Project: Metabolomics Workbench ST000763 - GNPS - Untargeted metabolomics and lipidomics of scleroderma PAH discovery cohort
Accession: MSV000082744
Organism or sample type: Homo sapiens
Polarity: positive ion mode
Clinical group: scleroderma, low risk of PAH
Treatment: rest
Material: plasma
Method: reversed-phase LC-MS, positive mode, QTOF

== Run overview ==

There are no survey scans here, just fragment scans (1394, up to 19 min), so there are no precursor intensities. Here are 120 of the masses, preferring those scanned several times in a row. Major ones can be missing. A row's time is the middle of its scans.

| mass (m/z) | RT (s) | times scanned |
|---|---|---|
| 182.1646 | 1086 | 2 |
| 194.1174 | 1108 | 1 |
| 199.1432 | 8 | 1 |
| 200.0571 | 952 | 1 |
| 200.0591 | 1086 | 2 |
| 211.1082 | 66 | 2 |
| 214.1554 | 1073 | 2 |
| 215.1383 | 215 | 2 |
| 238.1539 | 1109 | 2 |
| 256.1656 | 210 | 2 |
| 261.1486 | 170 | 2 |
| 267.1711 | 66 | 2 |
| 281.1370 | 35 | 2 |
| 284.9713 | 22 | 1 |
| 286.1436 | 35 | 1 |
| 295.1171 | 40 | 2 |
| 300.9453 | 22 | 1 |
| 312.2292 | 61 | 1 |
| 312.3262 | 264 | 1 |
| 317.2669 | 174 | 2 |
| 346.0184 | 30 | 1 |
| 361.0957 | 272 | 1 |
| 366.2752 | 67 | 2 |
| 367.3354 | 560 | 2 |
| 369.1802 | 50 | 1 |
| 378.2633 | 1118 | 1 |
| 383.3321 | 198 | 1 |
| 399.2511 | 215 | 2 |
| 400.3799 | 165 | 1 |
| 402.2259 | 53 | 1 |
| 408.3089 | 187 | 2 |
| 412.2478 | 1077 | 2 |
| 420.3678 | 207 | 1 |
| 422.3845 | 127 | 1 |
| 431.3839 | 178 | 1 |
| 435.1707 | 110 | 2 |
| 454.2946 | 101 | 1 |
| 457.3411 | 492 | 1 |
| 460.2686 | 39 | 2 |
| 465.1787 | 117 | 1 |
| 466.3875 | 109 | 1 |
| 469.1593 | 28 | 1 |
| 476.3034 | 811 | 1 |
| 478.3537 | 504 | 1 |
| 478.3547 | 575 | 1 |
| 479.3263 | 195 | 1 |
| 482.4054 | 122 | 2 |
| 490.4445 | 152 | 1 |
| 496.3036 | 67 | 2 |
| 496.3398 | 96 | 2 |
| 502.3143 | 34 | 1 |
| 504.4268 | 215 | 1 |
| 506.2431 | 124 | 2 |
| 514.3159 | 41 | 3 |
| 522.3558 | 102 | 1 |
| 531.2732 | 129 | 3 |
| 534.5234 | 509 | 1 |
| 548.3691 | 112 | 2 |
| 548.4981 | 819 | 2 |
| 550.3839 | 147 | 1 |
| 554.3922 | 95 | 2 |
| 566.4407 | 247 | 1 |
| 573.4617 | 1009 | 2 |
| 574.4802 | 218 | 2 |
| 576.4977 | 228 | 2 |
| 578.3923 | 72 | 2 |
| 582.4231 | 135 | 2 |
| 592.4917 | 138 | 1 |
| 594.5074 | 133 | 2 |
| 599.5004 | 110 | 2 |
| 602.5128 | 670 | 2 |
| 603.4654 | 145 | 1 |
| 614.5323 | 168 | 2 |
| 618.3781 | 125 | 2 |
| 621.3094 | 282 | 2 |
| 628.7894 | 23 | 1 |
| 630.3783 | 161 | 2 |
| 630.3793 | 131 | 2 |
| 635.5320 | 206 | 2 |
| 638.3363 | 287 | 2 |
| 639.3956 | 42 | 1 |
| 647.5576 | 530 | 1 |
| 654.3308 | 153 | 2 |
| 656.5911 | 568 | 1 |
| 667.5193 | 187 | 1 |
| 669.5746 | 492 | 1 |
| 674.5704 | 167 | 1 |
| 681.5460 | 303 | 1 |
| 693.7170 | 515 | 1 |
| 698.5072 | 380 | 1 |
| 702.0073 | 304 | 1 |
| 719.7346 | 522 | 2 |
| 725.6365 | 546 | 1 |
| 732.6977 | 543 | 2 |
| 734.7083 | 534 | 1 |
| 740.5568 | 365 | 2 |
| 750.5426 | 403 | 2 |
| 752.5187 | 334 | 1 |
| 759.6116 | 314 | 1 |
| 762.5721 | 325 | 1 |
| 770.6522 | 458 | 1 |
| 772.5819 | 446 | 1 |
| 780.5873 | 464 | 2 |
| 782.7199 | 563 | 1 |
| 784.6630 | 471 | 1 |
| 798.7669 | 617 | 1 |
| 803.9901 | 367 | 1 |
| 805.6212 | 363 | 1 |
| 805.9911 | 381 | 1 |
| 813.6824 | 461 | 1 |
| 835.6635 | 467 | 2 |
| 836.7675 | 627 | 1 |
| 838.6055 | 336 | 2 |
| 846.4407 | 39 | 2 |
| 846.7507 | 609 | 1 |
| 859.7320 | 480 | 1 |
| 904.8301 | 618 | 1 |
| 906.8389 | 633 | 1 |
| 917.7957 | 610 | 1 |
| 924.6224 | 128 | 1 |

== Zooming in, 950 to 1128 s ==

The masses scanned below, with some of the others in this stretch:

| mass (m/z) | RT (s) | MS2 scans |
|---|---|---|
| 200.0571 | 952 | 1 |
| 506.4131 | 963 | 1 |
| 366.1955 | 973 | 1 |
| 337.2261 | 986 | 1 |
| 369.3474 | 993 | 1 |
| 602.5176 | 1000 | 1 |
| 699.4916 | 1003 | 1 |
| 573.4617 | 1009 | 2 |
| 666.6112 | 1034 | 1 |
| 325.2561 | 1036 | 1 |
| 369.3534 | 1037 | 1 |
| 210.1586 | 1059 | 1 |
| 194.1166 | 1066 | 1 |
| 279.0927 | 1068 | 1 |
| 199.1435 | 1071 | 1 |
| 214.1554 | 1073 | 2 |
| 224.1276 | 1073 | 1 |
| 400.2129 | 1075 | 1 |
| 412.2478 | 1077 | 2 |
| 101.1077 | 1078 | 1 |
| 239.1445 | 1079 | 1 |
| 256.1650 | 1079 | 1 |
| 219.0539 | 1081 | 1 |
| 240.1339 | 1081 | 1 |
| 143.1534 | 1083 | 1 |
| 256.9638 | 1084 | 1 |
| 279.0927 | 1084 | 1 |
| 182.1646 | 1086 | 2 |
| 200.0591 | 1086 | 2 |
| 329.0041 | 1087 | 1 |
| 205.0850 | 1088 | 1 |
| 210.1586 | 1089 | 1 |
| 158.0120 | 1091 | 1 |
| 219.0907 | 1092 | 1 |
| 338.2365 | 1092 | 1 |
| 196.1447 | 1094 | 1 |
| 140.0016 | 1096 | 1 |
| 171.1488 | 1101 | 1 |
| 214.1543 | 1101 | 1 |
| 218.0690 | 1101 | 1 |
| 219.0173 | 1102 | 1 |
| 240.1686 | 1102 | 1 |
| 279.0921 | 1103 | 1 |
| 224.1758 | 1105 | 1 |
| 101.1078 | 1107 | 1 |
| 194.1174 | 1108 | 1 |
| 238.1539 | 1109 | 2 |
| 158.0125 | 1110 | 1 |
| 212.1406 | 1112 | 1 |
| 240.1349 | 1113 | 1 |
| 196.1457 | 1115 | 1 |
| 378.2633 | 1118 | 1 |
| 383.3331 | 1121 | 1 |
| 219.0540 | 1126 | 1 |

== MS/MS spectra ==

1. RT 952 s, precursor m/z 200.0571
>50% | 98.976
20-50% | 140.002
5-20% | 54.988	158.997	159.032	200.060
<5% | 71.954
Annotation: Probably not a sample metabolite as such: calcium adduct ion, CaC7H14NO3+. Confidence 0.58.

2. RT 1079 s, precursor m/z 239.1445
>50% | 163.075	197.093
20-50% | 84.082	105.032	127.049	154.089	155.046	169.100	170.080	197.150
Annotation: Unknown.

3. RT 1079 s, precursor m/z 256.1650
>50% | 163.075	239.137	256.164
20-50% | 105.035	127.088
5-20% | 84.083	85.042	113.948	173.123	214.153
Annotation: Tentative composition C12H22N3O3+. A better scan would help confirm this.

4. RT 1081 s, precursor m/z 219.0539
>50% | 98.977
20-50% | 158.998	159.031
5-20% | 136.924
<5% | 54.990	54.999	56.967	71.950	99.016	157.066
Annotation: Likely metal adduct ion. Confidence 0.60.

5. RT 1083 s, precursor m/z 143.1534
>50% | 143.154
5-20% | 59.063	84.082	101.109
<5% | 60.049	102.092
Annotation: Tentative composition C8H19N2+. This spectrum alone may not be enough to confirm it.

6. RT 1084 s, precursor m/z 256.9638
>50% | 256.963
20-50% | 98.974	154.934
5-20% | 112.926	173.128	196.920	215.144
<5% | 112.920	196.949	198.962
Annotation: Likely inorganic or metal-containing ion. Confidence 0.80.

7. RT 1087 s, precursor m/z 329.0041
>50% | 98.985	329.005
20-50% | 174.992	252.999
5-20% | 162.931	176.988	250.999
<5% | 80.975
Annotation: C10H14KN2O4S2+; most likely C10H14N2O4S2 as [M+K]+. No structure assigned. A better scan would help confirm this. Confidence 0.78.
Peaks:
  329.005 precursor
  252.999 C9H12KNOS2+•
  176.988 C6H6KN2S+
  98.985 C2H4KO2+

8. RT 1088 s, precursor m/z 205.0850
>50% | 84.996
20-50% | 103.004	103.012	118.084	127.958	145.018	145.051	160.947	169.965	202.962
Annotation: Probably not a sample metabolite as such: calcium adduct ion, CaC6H17N2O3+. A better scan would help confirm this. Confidence 0.72.

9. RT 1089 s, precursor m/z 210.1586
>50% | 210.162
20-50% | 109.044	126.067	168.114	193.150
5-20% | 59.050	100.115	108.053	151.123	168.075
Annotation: By mass alone: 151.123 C9H15N2+, 59.050 C3H7O+.

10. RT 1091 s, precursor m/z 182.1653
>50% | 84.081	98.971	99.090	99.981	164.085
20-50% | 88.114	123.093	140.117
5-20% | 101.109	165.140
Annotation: Losses from the precursor: NH3 to 165.140, C3H9N to 123.093. By mass alone: 84.081 C5H10N+. Possible markers: 84.081 (lysine or pipecolate immonium).

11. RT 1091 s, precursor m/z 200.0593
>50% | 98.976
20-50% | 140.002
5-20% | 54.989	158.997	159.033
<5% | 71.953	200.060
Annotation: Probably not a sample metabolite as such: calcium adduct ion, CaC7H14NO3+. Confidence 0.58.

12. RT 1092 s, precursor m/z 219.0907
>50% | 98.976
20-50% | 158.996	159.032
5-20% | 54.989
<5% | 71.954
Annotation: Likely metal adduct ion. Confidence 0.71.

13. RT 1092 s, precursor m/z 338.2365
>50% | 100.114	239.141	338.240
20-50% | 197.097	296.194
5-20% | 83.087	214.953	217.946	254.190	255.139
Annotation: By mass alone: 83.087 C6H11+.

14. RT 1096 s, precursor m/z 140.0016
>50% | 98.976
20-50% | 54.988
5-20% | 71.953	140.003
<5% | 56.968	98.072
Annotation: Likely inorganic or metal-containing ion. Confidence 0.80.

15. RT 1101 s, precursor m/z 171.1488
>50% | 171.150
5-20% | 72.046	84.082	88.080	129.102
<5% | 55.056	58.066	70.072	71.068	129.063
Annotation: Tentative composition C9H19N2O+.

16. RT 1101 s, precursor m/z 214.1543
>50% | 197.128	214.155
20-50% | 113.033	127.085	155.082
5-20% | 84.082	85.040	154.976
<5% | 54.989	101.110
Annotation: C10H20N3O2+; most likely C10H19N3O2 as [M+H]+. No structure assigned. A better scan would help confirm this. Confidence 0.76.
Peaks:
  214.155 precursor
  197.128 C10H17N2O2+
  155.082 C7H11N2O2+
  85.040 C3H5N2O+
  84.082 C5H10N+

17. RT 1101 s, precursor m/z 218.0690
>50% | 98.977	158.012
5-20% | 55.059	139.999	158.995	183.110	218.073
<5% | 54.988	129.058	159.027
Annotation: Probably not a sample metabolite as such: calcium adduct ion, CaC7H16NO4+. Confidence 0.62.

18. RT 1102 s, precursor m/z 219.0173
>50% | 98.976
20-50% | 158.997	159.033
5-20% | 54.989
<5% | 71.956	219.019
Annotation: Likely metal adduct ion. Confidence 0.66.

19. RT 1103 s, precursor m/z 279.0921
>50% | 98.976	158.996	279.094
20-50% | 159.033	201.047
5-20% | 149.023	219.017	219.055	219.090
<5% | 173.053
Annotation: The ion is C18H16OP+. Some main peaks are unassigned, so the spectrum may be mixed.

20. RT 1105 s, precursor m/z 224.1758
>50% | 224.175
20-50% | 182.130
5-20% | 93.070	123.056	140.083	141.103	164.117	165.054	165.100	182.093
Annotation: Tentatively N-hexyl-1,5-dimethylpyrazole-3-carboxamide, CCCCCCNC(=O)c1cc(C)n(C)n1 (C12H21N3O, [M+H]+). Confidence 0.56.
Structure candidates for C12H21N3O [M+H]+, most likely first:
  N-hexyl-1,5-dimethylpyrazole-3-carboxamide, CCCCCCNC(=O)c1cc(C)n(C)n1 56%
  other 44%
Peaks:
  224.175 precursor
  182.130 C9H16N3O+
  141.103 C7H13N2O+
  140.083 C6H10N3O+
  123.056 C6H7N2O+
  93.070 C7H9+

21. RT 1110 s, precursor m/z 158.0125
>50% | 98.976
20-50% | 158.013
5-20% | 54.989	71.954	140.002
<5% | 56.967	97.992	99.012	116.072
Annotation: Likely inorganic or metal-containing ion. Confidence 0.80.

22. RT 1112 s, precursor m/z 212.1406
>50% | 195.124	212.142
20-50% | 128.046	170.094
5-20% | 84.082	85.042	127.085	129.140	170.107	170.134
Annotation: Losses from the precursor: C3H6 to 170.094. By mass alone: 84.082 C5H10N+. Possible markers: 84.082 (lysine or pipecolate immonium).

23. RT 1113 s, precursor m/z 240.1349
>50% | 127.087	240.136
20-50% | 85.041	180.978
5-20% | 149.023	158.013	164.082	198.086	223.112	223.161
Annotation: By mass alone: 127.087 C6H11N2O+.

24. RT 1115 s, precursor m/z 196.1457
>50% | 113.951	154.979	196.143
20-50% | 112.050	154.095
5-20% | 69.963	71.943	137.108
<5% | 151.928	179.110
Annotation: By mass alone: 137.108 C8H13N2+.

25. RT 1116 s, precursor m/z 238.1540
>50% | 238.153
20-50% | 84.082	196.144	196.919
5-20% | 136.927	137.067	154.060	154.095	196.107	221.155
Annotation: Losses from the precursor: C2H2O to 196.144, C3H6 to 196.107. By mass alone: 84.082 C5H10N+. Possible markers: 84.082 (lysine or pipecolate immonium).

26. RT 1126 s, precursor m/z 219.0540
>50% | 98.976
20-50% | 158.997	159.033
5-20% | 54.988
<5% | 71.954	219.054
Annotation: Likely metal adduct ion. Confidence 0.60.

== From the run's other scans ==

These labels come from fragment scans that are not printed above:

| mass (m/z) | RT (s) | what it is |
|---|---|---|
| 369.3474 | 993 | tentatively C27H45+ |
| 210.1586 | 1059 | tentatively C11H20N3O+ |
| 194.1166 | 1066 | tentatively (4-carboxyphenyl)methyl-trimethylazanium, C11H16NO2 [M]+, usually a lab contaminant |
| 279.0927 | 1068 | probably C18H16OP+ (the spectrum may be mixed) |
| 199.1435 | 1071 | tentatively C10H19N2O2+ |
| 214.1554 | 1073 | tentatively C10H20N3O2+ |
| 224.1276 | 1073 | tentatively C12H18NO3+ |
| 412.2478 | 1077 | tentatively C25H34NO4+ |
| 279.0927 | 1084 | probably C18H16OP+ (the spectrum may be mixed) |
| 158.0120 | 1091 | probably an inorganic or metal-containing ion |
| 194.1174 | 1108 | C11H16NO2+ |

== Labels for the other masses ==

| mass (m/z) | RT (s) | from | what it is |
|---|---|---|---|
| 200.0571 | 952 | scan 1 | probably a calcium adduct ion |
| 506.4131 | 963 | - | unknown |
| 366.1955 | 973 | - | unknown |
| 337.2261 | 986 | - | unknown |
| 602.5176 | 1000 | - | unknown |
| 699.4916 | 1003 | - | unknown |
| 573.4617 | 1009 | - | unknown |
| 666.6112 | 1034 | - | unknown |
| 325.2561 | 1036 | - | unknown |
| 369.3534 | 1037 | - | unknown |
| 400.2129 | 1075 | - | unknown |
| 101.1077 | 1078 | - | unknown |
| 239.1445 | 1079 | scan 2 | unknown |
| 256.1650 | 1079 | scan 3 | tentatively C12H22N3O3+ |
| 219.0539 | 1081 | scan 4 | probably a metal adduct ion |
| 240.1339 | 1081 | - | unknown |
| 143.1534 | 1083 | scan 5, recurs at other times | tentatively C8H19N2+ (perhaps background, or a peak's tail) |
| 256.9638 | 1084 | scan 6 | probably an inorganic or metal-containing ion |
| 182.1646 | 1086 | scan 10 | unknown |
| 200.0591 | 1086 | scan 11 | probably a calcium adduct ion |
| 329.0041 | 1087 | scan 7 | probably C10H14N2O4S2 [M+K]+ |
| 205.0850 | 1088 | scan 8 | probably a calcium adduct ion |
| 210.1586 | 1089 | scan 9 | unknown |
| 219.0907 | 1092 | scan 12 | probably a metal adduct ion |
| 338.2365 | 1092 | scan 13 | unknown |
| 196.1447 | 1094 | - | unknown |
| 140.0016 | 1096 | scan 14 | probably an inorganic or metal-containing ion |
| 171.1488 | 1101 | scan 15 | tentatively C9H19N2O+ |
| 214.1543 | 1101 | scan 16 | probably C10H19N3O2 [M+H]+ |
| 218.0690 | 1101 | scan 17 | probably a calcium adduct ion |
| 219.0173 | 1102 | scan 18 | probably a metal adduct ion |
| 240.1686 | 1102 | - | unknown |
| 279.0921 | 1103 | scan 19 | probably C18H16OP+ (the spectrum may be mixed) |
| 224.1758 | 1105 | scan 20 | tentatively N-hexyl-1,5-dimethylpyrazole-3-carboxamide, C12H21N3O [M+H]+ |
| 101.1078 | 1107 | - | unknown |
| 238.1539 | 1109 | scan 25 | unknown |
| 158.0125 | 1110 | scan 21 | probably an inorganic or metal-containing ion |
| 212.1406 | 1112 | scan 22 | unknown |
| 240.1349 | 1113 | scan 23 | unknown |
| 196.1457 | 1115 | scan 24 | unknown |
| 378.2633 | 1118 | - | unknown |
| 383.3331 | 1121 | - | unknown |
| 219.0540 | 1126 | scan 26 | probably a metal adduct ion |